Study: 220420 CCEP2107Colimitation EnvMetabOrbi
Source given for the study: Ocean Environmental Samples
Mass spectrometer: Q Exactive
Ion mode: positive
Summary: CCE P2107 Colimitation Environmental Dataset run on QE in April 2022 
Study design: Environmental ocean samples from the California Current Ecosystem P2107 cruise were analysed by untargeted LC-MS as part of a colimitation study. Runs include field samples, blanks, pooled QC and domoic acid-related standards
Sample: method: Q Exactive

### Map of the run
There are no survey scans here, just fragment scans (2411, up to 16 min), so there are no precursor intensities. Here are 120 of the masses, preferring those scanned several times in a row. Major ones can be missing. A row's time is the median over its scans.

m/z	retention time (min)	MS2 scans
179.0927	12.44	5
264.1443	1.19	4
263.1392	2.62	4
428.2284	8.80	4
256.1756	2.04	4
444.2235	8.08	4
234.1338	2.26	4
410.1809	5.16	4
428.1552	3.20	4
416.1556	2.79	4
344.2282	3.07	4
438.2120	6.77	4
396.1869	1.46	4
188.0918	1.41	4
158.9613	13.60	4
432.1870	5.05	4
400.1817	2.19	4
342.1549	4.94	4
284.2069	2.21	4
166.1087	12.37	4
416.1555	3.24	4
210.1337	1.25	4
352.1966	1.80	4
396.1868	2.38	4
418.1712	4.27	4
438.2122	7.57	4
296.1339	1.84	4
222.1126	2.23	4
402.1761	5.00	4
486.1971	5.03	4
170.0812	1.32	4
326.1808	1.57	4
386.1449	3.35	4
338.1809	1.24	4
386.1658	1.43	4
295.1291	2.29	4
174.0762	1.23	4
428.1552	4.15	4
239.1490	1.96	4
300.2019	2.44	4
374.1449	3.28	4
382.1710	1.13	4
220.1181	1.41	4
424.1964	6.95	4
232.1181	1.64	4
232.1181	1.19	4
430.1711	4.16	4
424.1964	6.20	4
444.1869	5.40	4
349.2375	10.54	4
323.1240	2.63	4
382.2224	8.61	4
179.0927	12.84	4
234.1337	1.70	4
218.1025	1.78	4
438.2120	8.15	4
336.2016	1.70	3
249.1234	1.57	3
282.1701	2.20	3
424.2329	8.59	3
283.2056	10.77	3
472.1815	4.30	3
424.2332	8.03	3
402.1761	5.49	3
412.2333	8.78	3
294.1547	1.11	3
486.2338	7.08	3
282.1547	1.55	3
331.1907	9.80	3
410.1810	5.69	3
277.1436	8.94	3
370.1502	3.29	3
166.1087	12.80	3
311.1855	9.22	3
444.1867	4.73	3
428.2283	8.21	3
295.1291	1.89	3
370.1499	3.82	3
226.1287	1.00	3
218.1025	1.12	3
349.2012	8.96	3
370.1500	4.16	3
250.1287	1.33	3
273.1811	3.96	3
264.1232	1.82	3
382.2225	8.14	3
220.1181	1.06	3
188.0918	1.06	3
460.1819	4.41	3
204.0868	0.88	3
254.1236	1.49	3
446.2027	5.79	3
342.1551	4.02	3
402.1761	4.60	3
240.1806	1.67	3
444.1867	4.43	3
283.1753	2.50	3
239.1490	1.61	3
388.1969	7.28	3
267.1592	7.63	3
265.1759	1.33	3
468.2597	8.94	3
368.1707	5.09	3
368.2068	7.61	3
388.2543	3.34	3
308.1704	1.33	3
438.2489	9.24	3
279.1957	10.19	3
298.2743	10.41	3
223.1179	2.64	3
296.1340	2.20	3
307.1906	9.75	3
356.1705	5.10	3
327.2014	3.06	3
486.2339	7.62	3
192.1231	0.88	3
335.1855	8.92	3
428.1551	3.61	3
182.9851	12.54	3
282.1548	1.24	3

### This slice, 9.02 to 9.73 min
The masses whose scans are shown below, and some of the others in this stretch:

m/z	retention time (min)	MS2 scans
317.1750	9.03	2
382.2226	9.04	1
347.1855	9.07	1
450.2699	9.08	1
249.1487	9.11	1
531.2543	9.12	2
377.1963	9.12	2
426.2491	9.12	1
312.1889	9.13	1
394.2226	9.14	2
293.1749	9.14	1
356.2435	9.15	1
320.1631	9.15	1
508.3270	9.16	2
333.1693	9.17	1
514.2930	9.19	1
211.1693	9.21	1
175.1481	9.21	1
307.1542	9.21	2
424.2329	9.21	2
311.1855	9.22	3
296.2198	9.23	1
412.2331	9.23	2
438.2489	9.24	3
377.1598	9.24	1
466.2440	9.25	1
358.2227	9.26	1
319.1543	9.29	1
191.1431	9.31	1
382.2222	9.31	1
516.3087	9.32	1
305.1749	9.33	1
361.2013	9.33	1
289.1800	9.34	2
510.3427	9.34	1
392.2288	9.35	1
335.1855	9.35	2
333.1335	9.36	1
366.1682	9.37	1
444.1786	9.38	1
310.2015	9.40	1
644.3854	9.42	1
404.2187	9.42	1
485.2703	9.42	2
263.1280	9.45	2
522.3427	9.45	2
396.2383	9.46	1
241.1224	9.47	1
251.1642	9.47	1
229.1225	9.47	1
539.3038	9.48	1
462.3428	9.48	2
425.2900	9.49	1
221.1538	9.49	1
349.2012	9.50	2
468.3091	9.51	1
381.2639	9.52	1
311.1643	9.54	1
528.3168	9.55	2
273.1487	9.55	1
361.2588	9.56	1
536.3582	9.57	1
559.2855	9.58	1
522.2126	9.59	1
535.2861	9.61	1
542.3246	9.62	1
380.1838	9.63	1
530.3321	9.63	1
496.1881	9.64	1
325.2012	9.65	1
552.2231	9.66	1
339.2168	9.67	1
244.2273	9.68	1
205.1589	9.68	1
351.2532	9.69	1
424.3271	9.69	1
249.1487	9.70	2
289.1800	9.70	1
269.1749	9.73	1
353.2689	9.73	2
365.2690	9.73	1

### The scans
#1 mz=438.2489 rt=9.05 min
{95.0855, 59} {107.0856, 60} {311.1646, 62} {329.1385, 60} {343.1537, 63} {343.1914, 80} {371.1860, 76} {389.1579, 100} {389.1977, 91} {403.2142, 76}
C23H36NO7+; most likely C23H32O7 as [M+NH4]+. No structure assigned.
Annotated peaks: 389.1977 C22H29O6+ | 371.1860 C22H27O5+ | 343.1914 C21H27O4+ | 343.1537 C20H23O5+ | 311.1646 C20H23O3+ | 107.0856 C8H11+ | 95.0855 C7H11+

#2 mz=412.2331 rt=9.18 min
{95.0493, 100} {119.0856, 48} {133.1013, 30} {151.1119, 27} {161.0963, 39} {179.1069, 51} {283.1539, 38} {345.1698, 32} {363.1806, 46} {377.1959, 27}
C21H34NO7+; most likely C21H30O7 as [M+NH4]+. No structure assigned.
Annotated peaks: 377.1959 C21H29O6+ (H2O + NH3 lost) | 363.1806 C20H27O6+ | 345.1698 C20H25O5+ | 283.1539 C15H23O5+ (C6H11NO2 lost) | 179.1069 C11H15O2+ | 161.0963 C11H13O+ | 151.1119 C10H15O+ | 133.1013 C10H13+ | 119.0856 C9H11+ | 95.0493 C6H7O+

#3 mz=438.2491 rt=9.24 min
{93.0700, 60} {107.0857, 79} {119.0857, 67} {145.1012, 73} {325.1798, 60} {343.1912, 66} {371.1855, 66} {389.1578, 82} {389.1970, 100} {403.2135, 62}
C23H36NO7+; most likely C23H32O7 as [M+NH4]+. No structure assigned.
Annotated peaks: 403.2135 C23H31O6+ (H2O + NH3 lost) | 389.1970 C22H29O6+ | 371.1855 C22H27O5+ | 343.1912 C21H27O4+ | 325.1798 C21H25O3+ | 145.1012 C11H13+ | 119.0857 C9H11+ | 107.0857 C8H11+ | 93.0700 C7H9+

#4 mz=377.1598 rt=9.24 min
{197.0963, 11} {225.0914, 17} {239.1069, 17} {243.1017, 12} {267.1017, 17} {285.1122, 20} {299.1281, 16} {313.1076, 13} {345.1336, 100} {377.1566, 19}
C20H25O7+; most likely C20H24O7 as [M+H]+. No structure assigned.
Annotated peaks: 377.1566 C20H25O7+ precursor | 345.1336 C19H21O6+ (CH4O lost) | 313.1076 C18H17O5+ | 299.1281 C18H19O4+ (C2H6O3 lost) | 285.1122 C17H17O4+ (C3H8O3 lost) | 267.1017 C17H15O3+ | 243.1017 C15H15O3+ (C5H10O4 lost) | 239.1069 C16H15O2+ (C4H10O5 lost) | 225.0914 C15H13O2+ (C5H12O5 lost) | 197.0963 C14H13O+ (C6H12O6 lost)

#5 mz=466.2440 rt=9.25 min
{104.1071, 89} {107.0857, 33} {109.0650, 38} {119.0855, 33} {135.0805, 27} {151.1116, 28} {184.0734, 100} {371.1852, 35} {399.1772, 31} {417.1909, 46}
Candidate ion formulas, none certain: C24H36NO8+ 0.85. If C24H36NO8+: assigned product ions: 417.1909 C23H29O7+, 371.1852 C22H27O5+, 151.1116 C10H15O+, 135.0805 C9H11O+, 119.0855 C9H11+, 109.0650 C7H9O+, 107.0857 C8H11+.

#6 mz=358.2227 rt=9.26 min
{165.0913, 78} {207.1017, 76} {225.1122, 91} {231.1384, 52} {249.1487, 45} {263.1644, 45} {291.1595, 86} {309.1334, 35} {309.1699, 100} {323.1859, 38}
C18H32NO6+; most likely C18H28O6 as [M+NH4]+. No structure assigned.
Annotated peaks: 323.1859 C18H27O5+ (H2O + NH3 lost) | 309.1699 C17H25O5+ | 291.1595 C17H23O4+ | 263.1644 C16H23O3+ | 249.1487 C15H21O3+ | 231.1384 C15H19O2+ | 225.1122 C12H17O4+ (C6H15NO2 lost) | 165.0913 C10H13O2+ (C8H19NO4 lost)

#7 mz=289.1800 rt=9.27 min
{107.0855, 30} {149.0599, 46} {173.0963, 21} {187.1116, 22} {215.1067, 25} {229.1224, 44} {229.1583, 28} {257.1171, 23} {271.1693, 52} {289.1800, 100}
The ion is C18H25O3+.
Annotated peaks: 289.1800 C18H25O3+ precursor | 271.1693 C18H23O2+ (H2O lost) | 229.1583 C16H21O+ (C2H4O2 lost) | 229.1224 C15H17O2+ (C3H8O lost) | 215.1067 C14H15O2+ (C4H10O lost) | 187.1116 C13H15O+ (C5H10O2 lost) | 173.0963 C12H13O+ (C6H12O2 lost) | 149.0599 C9H9O2+ (C9H16O lost) | 107.0855 C8H11+ (C10H14O3 lost)

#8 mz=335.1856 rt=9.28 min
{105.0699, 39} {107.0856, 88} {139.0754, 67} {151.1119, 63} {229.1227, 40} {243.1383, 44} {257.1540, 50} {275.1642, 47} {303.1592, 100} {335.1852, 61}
The ion is C19H27O5+.
Annotated peaks: 335.1852 C19H27O5+ precursor | 303.1592 C18H23O4+ (CH4O lost) | 275.1642 C17H23O3+ (C2H4O2 lost) | 257.1540 C17H21O2+ (C2H6O3 lost) | 243.1383 C16H19O2+ (C3H8O3 lost) | 229.1227 C15H17O2+ (C4H10O3 lost) | 151.1119 C10H15O+ (C9H12O4 lost) | 139.0754 C8H11O2+ (C11H16O3 lost) | 107.0856 C8H11+ | 105.0699 C8H9+

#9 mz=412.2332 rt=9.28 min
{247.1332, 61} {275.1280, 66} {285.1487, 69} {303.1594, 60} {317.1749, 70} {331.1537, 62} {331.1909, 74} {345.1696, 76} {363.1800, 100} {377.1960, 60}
C21H34NO7+; most likely C21H30O7 as [M+NH4]+. No structure assigned.
Annotated peaks: 377.1960 C21H29O6+ (H2O + NH3 lost) | 363.1800 C20H27O6+ | 345.1696 C20H25O5+ | 331.1909 C20H27O4+ | 331.1537 C19H23O5+ | 317.1749 C19H25O4+ | 303.1594 C18H23O4+ | 285.1487 C18H21O3+ | 247.1332 C15H19O3+ (C6H15NO4 lost)

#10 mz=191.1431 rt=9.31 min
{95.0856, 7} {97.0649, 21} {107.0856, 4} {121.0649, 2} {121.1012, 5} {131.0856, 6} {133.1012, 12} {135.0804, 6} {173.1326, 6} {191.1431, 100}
The ion is C13H19O+.
Annotated peaks: 191.1431 C13H19O+ precursor | 173.1326 C13H17+ (H2O lost) | 135.0804 C9H11O+ (C4H8 lost) | 133.1012 C10H13+ (C3H6O lost) | 131.0856 C10H11+ (C3H8O lost) | 121.1012 C9H13+ (C4H6O lost) | 121.0649 C8H9O+ (C5H10 lost) | 107.0856 C8H11+ (C5H8O lost) | 97.0649 C6H9O+ (C7H10 lost) | 95.0856 C7H11+ (C6H8O lost)

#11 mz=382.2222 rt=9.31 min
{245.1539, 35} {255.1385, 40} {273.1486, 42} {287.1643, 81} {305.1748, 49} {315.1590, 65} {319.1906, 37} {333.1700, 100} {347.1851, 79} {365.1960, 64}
C20H32NO6+; most likely C20H28O6 as [M+NH4]+. No structure assigned.
Annotated peaks: 365.1960 C20H29O6+ (NH3 lost) | 347.1851 C20H27O5+ (H2O + NH3 lost) | 333.1700 C19H25O5+ | 319.1906 C19H27O4+ (CH5NO2 lost) | 315.1590 C19H23O4+ | 305.1748 C18H25O4+ (C2H7NO2 lost) | 287.1643 C18H23O3+ | 273.1486 C17H21O3+ | 255.1385 C17H19O2+ | 245.1539 C16H21O2+ (C4H11NO4 lost)

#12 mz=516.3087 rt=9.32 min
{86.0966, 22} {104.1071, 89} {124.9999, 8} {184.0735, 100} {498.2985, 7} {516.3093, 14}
Lipid: LPC 18:4 (C26H46NO7P, [M+H]+). The chain is known only by its carbons and double bonds.
Annotated peaks: 516.3093 C26H47NO7P+ precursor | 498.2985 C26H45NO6P+ (H2O lost) | 184.0735 C5H15NO4P+ | 124.9999 C2H6O4P+ | 104.1071 C5H14NO+ | 86.0966 C5H12N+

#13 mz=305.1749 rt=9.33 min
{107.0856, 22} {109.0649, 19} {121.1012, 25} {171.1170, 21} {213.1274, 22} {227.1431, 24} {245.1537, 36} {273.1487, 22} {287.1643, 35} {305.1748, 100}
Level 3: related to the [M+H]+ ion of parthenolide, C=C1C(=O)OC2C1CCC(C)=CCCC1(C)OC21, with +C3H4O (+56.0262 Da). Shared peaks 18, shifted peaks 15. Formula C18H24O4, [M+H]+. The link is tentative.
Annotated peaks: 305.1748 C18H25O4+ precursor | 287.1643 C18H23O3+ (H2O lost) | 245.1537 C16H21O2+ (C2H4O2 lost) | 227.1431 C16H19O+ (C2H6O3 lost) | 213.1274 C15H17O+ (C3H8O3 lost) | 171.1170 C13H15+ (C5H10O4 lost) | 121.1012 C9H13+ (C9H12O4 lost) | 109.0649 C7H9O+ (C11H16O3 lost) | 107.0856 C8H11+ (C10H14O4 lost)

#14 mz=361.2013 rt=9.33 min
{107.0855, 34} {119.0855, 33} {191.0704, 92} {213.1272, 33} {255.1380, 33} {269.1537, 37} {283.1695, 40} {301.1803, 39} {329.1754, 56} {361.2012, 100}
The ion is C21H29O5+.
Annotated peaks: 361.2012 C21H29O5+ precursor | 329.1754 C20H25O4+ (CH4O lost) | 301.1803 C19H25O3+ (C2H4O2 lost) | 283.1695 C19H23O2+ (C2H6O3 lost) | 269.1537 C18H21O2+ (C3H8O3 lost) | 255.1380 C17H19O2+ (C4H10O3 lost) | 213.1272 C15H17O+ (C6H12O4 lost) | 191.0704 C11H11O3+ (C10H18O2 lost) | 119.0855 C9H11+ | 107.0855 C8H11+

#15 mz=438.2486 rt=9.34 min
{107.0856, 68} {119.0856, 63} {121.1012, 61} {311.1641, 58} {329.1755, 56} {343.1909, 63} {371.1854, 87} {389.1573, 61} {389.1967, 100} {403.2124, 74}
C23H36NO7+; most likely C23H32O7 as [M+NH4]+. No structure assigned.
Annotated peaks: 403.2124 C23H31O6+ (H2O + NH3 lost) | 389.1967 C22H29O6+ | 371.1854 C22H27O5+ | 343.1909 C21H27O4+ | 329.1755 C20H25O4+ | 311.1641 C20H23O3+ | 121.1012 C9H13+ | 119.0856 C9H11+ | 107.0856 C8H11+

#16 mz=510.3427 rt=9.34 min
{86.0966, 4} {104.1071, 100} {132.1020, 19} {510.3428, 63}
The ion is C28H48NO7+.
Annotated peaks: 510.3428 C28H48NO7+ precursor | 132.1020 C6H14NO2+ | 104.1071 C5H14NO+

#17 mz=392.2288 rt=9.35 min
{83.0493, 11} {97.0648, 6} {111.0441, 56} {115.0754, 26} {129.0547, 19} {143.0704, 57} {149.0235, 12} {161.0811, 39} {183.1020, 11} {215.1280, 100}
C18H34NO8+; most likely C18H30O8 as [M+NH4]+. No structure assigned.
Annotated peaks: 215.1280 C11H19O4+ (C7H15NO4 lost) | 183.1020 C10H15O3+ | 161.0811 C7H13O4+ | 149.0235 C8H5O3+ | 143.0704 C7H11O3+ | 129.0547 C6H9O3+ | 115.0754 C6H11O2+ | 111.0441 C6H7O2+ | 97.0648 C6H9O+ | 83.0493 C5H7O+

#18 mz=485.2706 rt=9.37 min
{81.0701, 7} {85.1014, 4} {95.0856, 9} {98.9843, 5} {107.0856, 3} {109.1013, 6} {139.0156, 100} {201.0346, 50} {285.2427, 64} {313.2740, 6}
Low-mass fragments fit 109.1013 C8H13+, 95.0856 C7H11+, 81.0701 C6H9+.

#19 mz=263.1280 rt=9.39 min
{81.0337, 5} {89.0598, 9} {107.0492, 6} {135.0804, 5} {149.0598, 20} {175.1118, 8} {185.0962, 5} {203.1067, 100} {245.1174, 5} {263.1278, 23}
The ion is C15H19O4+.
Annotated peaks: 263.1278 C15H19O4+ precursor | 245.1174 C15H17O3+ (H2O lost) | 203.1067 C13H15O2+ (C2H4O2 lost) | 185.0962 C13H13O+ (C2H6O3 lost) | 175.1118 C12H15O+ (C3H4O3 lost) | 149.0598 C9H9O2+ (C6H10O2 lost) | 135.0804 C9H11O+ (C6H8O3 lost) | 107.0492 C7H7O+ (C8H12O3 lost) | 81.0337 C5H5O+ (C10H14O3 lost)

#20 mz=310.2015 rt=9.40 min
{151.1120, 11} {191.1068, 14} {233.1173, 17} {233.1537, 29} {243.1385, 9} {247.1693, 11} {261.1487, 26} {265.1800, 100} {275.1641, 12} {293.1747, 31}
The ion is C17H28NO4+.
Annotated peaks: 293.1747 C17H25O4+ (NH3 lost) | 275.1641 C17H23O3+ (H2O + NH3 lost) | 265.1800 C16H25O3+ (CH3NO lost) | 261.1487 C16H21O3+ | 247.1693 C16H23O2+ (CH5NO2 lost) | 243.1385 C16H19O2+ | 233.1537 C15H21O2+ (C2H7NO2 lost) | 233.1173 C14H17O3+ | 191.1068 C12H15O2+ (C5H13NO2 lost) | 151.1120 C10H15O+ (C7H13NO3 lost)

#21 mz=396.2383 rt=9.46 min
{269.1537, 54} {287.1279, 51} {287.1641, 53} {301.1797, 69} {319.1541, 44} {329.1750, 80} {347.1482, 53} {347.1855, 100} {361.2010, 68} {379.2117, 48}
C21H34NO6+; most likely C21H30O6 as [M+NH4]+. No structure assigned.
Annotated peaks: 379.2117 C21H31O6+ (NH3 lost) | 361.2010 C21H29O5+ (H2O + NH3 lost) | 347.1855 C20H27O5+ | 329.1750 C20H25O4+ | 319.1541 C18H23O5+ | 301.1797 C19H25O3+ | 287.1641 C18H23O3+ | 269.1537 C18H21O2+

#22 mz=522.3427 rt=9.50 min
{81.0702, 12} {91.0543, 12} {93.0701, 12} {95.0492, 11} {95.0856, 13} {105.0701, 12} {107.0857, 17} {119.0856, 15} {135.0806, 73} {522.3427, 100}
The ion is C29H48NO7+.
Annotated peaks: 522.3427 C29H48NO7+ precursor | 135.0806 C9H11O+ | 119.0856 C9H11+ | 107.0857 C8H11+ | 105.0701 C8H9+ | 95.0856 C7H11+ | 95.0492 C6H7O+ | 93.0701 C7H9+ | 91.0543 C7H7+ | 81.0702 C6H9+

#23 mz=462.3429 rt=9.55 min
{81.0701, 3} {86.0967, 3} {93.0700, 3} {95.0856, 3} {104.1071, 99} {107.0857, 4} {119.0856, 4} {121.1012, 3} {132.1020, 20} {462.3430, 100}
[M+H]+ of C24H47NO7; a weak lead is LDGCC 14:0, CCCCCCCCCCCCCC(=O)OCC(O)COC(OCC[N+](C)(C)C)C(=O)[O-] or something close to it.
Chance of each structure for C24H47NO7 [M+H]+: LDGCC 14:0, CCCCCCCCCCCCCC(=O)OCC(O)COC(OCC[N+](C)(C)C)C(=O)[O-], p=0.43 | something else, p=0.57
Annotated peaks: 462.3430 C24H48NO7+ precursor | 132.1020 C6H14NO2+ | 107.0857 C8H11+ | 104.1071 C5H14NO+

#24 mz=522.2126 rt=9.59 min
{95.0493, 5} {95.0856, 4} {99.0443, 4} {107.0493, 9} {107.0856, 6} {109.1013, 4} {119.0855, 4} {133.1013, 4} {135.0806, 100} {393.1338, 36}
Ion formula probably C29H32NO8+.
Annotated peaks: 393.1338 C23H21O6+ (C6H11NO2 lost) | 135.0806 C9H11O+ | 133.1013 C10H13+ | 119.0855 C9H11+ | 109.1013 C8H13+ | 107.0856 C8H11+ | 107.0493 C7H7O+ | 95.0856 C7H11+ | 95.0493 C6H7O+

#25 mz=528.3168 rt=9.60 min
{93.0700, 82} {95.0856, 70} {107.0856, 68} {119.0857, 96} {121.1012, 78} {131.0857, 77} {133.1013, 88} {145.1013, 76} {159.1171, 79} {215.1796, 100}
Ion formula probably C27H46NO9+.
Annotated peaks: 215.1796 C16H23+ | 159.1171 C12H15+ | 145.1013 C11H13+ | 133.1013 C10H13+ | 131.0857 C10H11+ | 121.1012 C9H13+ | 119.0857 C9H11+ | 107.0856 C8H11+ | 95.0856 C7H11+ | 93.0700 C7H9+

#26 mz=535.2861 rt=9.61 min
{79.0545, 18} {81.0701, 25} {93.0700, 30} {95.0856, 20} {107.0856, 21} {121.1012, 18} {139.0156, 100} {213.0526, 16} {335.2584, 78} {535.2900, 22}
Low-mass fragments fit 121.1012 C9H13+, 107.0856 C8H11+, 95.0856 C7H11+, 93.0700 C7H9+, 81.0701 C6H9+, 79.0545 C6H7+. Candidate ion formulas, none certain: C26H48O7PS+ 0.09.

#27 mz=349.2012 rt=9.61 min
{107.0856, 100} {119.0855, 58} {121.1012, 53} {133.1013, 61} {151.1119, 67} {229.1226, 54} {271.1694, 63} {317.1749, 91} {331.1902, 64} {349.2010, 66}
The ion is C20H29O5+.
Annotated peaks: 349.2010 C20H29O5+ precursor | 331.1902 C20H27O4+ (H2O lost) | 317.1749 C19H25O4+ (CH4O lost) | 271.1694 C18H23O2+ (C2H6O3 lost) | 229.1226 C15H17O2+ (C5H12O3 lost) | 151.1119 C10H15O+ (C10H14O4 lost) | 133.1013 C10H13+ | 121.1012 C9H13+ | 119.0855 C9H11+ | 107.0856 C8H11+

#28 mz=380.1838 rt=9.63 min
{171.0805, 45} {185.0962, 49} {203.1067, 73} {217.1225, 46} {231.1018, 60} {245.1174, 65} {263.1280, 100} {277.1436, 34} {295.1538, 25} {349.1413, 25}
Probably not a sample metabolite as such: calcium adduct ion, CaC14H32N2O7+.

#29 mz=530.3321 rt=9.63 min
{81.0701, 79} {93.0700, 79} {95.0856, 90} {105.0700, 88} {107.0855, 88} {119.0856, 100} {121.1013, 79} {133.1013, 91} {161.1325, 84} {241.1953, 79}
C27H48NO9+; most likely C27H44O9 as [M+NH4]+. No structure assigned. A better scan would help confirm this.
Annotated peaks: 241.1953 C18H25+ | 161.1325 C12H17+ | 133.1013 C10H13+ | 121.1013 C9H13+ | 119.0856 C9H11+ | 107.0855 C8H11+ | 105.0700 C8H9+ | 95.0856 C7H11+ | 93.0700 C7H9+ | 81.0701 C6H9+

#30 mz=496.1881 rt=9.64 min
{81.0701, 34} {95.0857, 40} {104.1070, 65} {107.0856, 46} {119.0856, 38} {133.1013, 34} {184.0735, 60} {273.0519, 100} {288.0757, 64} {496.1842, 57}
Low-mass fragments fit 133.1013 C10H13+, 119.0856 C9H11+, 107.0856 C8H11+, 104.1070 C5H14NO+, 95.0857 C7H11+, 81.0701 C6H9+. Possible markers: 104.1070 (choline). Candidate ion formulas, none certain: C27H31NO6P+ 0.20.

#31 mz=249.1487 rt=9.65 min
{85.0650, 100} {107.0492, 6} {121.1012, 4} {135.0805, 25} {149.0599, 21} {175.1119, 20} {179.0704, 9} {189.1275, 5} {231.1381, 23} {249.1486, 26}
The ion is C15H21O3+.
Annotated peaks: 249.1486 C15H21O3+ precursor | 231.1381 C15H19O2+ (H2O lost) | 189.1275 C13H17O+ (C2H4O2 lost) | 179.0704 C10H11O3+ (C5H10 lost) | 175.1119 C12H15O+ (C3H6O2 lost) | 149.0599 C9H9O2+ (C6H12O lost) | 135.0805 C9H11O+ (C6H10O2 lost) | 121.1012 C9H13+ (C6H8O3 lost) | 107.0492 C7H7O+ (C8H14O2 lost) | 85.0650 C5H9O+ (C10H12O2 lost)

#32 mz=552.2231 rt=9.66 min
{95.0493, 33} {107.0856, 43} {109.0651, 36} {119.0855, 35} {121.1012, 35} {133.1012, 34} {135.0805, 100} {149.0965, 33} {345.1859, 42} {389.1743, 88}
Candidate ion formulas, none certain: C30H34NO9+ 0.71. If C30H34NO9+: fragment formulas: 389.1743 C25H25O4+, 345.1859 C24H25O2+, 149.0965 C10H13O+, 135.0805 C9H11O+, 133.1012 C10H13+, 121.1012 C9H13+, 119.0855 C9H11+, 109.0651 C7H9O+, 107.0856 C8H11+, 95.0493 C6H7O+.

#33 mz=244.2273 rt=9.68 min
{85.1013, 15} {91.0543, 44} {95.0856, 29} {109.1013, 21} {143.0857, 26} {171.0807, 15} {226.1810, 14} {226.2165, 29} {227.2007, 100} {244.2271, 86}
A weak lead: NAE 12:0, C14H29NO2, [M+H]+.
Annotated peaks: 244.2271 C14H30NO2+ precursor | 227.2007 C14H27O2+ (NH3 lost) | 226.2165 C14H28NO+ (H2O lost) | 109.1013 C8H13+ | 95.0856 C7H11+ | 91.0543 C7H7+ | 85.1013 C6H13+ (C8H17NO2 lost)

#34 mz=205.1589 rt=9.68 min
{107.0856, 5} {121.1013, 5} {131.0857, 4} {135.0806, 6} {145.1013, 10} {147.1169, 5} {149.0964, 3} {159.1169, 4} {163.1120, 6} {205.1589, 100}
The ion is C14H21O+.
Annotated peaks: 205.1589 C14H21O+ precursor | 163.1120 C11H15O+ (C3H6 lost) | 159.1169 C12H15+ (C2H6O lost) | 149.0964 C10H13O+ (C4H8 lost) | 147.1169 C11H15+ (C3H6O lost) | 145.1013 C11H13+ (C3H8O lost) | 135.0806 C9H11O+ (C5H10 lost) | 131.0857 C10H11+ (C4H10O lost) | 121.1013 C9H13+ (C5H8O lost) | 107.0856 C8H11+ (C6H10O lost)

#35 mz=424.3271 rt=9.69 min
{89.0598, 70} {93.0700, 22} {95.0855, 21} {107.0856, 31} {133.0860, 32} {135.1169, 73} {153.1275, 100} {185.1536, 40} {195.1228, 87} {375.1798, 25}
C21H46NO7+; most likely C21H42O7 as [M+NH4]+. No structure assigned.
Annotated peaks: 195.1228 C8H19O5+ | 185.1536 C11H21O2+ | 153.1275 C10H17O+ | 135.1169 C10H15+ | 133.0860 C6H13O3+ | 107.0856 C8H11+ | 95.0855 C7H11+ | 93.0700 C7H9+ | 89.0598 C4H9O2+

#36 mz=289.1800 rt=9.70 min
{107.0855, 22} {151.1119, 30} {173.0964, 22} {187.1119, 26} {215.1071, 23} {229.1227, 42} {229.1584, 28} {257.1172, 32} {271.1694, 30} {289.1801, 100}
The ion is C18H25O3+.
Chance of each structure: CCC1=C(C)C(O)(C=CC(C)=CC(=O)OC)C(C)(C)CC1=O as [M+H-H2O]+, p=0.06 | CCC=CCC1=C(C=CC(O)CCCCC(=O)O)CCC1=O as [M+H-H2O]+, p=0.04 | C=CC1CC=C(CC)C(C(=O)OC)C2CC(=O)C=CCC12 as [M+H]+, p=0.03 | something else, p=0.87
Annotated peaks: 289.1801 C18H25O3+ precursor | 271.1694 C18H23O2+ (H2O lost) | 229.1584 C16H21O+ (C2H4O2 lost) | 229.1227 C15H17O2+ (C3H8O lost) | 215.1071 C14H15O2+ (C4H10O lost) | 187.1119 C13H15O+ (C5H10O2 lost) | 173.0964 C12H13O+ (C6H12O2 lost) | 151.1119 C10H15O+ (C8H10O2 lost) | 107.0855 C8H11+ (C10H14O3 lost)

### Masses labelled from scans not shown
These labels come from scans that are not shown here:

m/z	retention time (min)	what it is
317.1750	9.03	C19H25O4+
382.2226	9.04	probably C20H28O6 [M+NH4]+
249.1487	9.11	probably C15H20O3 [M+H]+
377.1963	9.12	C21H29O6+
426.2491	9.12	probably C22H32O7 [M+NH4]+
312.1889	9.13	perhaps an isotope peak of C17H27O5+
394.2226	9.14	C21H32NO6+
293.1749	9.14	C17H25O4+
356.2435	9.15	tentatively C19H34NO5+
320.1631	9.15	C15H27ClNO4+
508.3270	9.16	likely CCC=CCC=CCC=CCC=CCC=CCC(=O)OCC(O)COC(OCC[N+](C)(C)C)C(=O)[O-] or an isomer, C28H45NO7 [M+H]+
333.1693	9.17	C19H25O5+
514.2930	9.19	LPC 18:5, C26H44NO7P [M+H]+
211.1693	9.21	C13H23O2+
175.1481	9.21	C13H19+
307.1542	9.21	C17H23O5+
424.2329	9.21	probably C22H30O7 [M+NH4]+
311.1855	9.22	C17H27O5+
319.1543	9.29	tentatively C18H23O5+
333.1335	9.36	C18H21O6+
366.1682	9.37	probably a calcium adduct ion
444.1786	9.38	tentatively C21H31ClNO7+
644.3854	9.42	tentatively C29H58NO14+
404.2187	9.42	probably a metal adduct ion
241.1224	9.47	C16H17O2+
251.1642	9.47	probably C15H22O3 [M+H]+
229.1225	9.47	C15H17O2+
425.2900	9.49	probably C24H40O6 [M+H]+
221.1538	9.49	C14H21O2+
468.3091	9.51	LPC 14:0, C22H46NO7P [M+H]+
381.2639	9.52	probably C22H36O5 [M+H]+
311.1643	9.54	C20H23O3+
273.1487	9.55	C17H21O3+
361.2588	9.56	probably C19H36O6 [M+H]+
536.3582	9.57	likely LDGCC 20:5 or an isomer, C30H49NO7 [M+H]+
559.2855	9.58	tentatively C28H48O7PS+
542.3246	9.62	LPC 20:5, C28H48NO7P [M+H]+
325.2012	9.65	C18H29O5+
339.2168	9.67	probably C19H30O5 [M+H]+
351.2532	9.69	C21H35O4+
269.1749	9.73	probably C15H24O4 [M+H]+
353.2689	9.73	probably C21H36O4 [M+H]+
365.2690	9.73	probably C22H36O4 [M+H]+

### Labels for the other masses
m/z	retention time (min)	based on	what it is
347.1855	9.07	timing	probably [M+H-H2O]+ of the molecule that gives 382.2226 (C20H28O6)
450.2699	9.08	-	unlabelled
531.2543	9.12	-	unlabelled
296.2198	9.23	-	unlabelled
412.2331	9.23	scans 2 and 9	probably C21H30O7 [M+NH4]+
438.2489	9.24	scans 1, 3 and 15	probably C23H32O7 [M+NH4]+
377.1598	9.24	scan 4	probably C20H24O7 [M+H]+
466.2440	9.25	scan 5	unlabelled
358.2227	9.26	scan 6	probably C18H28O6 [M+NH4]+
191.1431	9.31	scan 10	C13H19O+
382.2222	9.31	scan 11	probably C20H28O6 [M+NH4]+
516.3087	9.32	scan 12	LPC 18:4, C26H46NO7P [M+H]+
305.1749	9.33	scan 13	probably C18H24O4 [M+H]+
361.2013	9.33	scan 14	C21H29O5+
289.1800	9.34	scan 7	C18H25O3+
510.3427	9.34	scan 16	C28H48NO7+
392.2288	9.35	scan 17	probably C18H30O8 [M+NH4]+
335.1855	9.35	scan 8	C19H27O5+
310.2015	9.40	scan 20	C17H28NO4+
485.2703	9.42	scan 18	unlabelled
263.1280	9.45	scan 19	C15H19O4+
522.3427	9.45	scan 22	C29H48NO7+
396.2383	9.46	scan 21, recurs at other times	probably C21H30O6 [M+NH4]+ (perhaps background, or a peak's tail)
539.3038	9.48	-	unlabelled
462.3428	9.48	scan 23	tentatively LDGCC 14:0 or an isomer, C24H47NO7 [M+H]+
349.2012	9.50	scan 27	C20H29O5+
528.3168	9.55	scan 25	tentatively C27H46NO9+
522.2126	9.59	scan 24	tentatively C29H32NO8+
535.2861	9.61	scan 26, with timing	probably [M+Na]+ of the molecule that gives 530.3321 (C27H44O9)
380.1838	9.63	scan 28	probably a calcium adduct ion
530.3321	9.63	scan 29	probably C27H44O9 [M+NH4]+
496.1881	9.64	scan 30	unlabelled
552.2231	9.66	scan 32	unlabelled
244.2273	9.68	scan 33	tentatively NAE 12:0, C14H29NO2 [M+H]+
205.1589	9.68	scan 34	C14H21O+
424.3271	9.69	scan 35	probably C21H42O7 [M+NH4]+
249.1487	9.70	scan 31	C15H21O3+
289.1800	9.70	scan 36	C18H25O3+

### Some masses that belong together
- At 9.04 min, 2 masses probably come from one molecule, C20H28O6: 382.2226 [M+NH4]+ and 347.1855 [M+H-H2O]+.
- At 9.63 min, 2 masses probably come from one molecule, C27H44O9: 530.3321 [M+NH4]+ and 535.2861 [M+Na]+.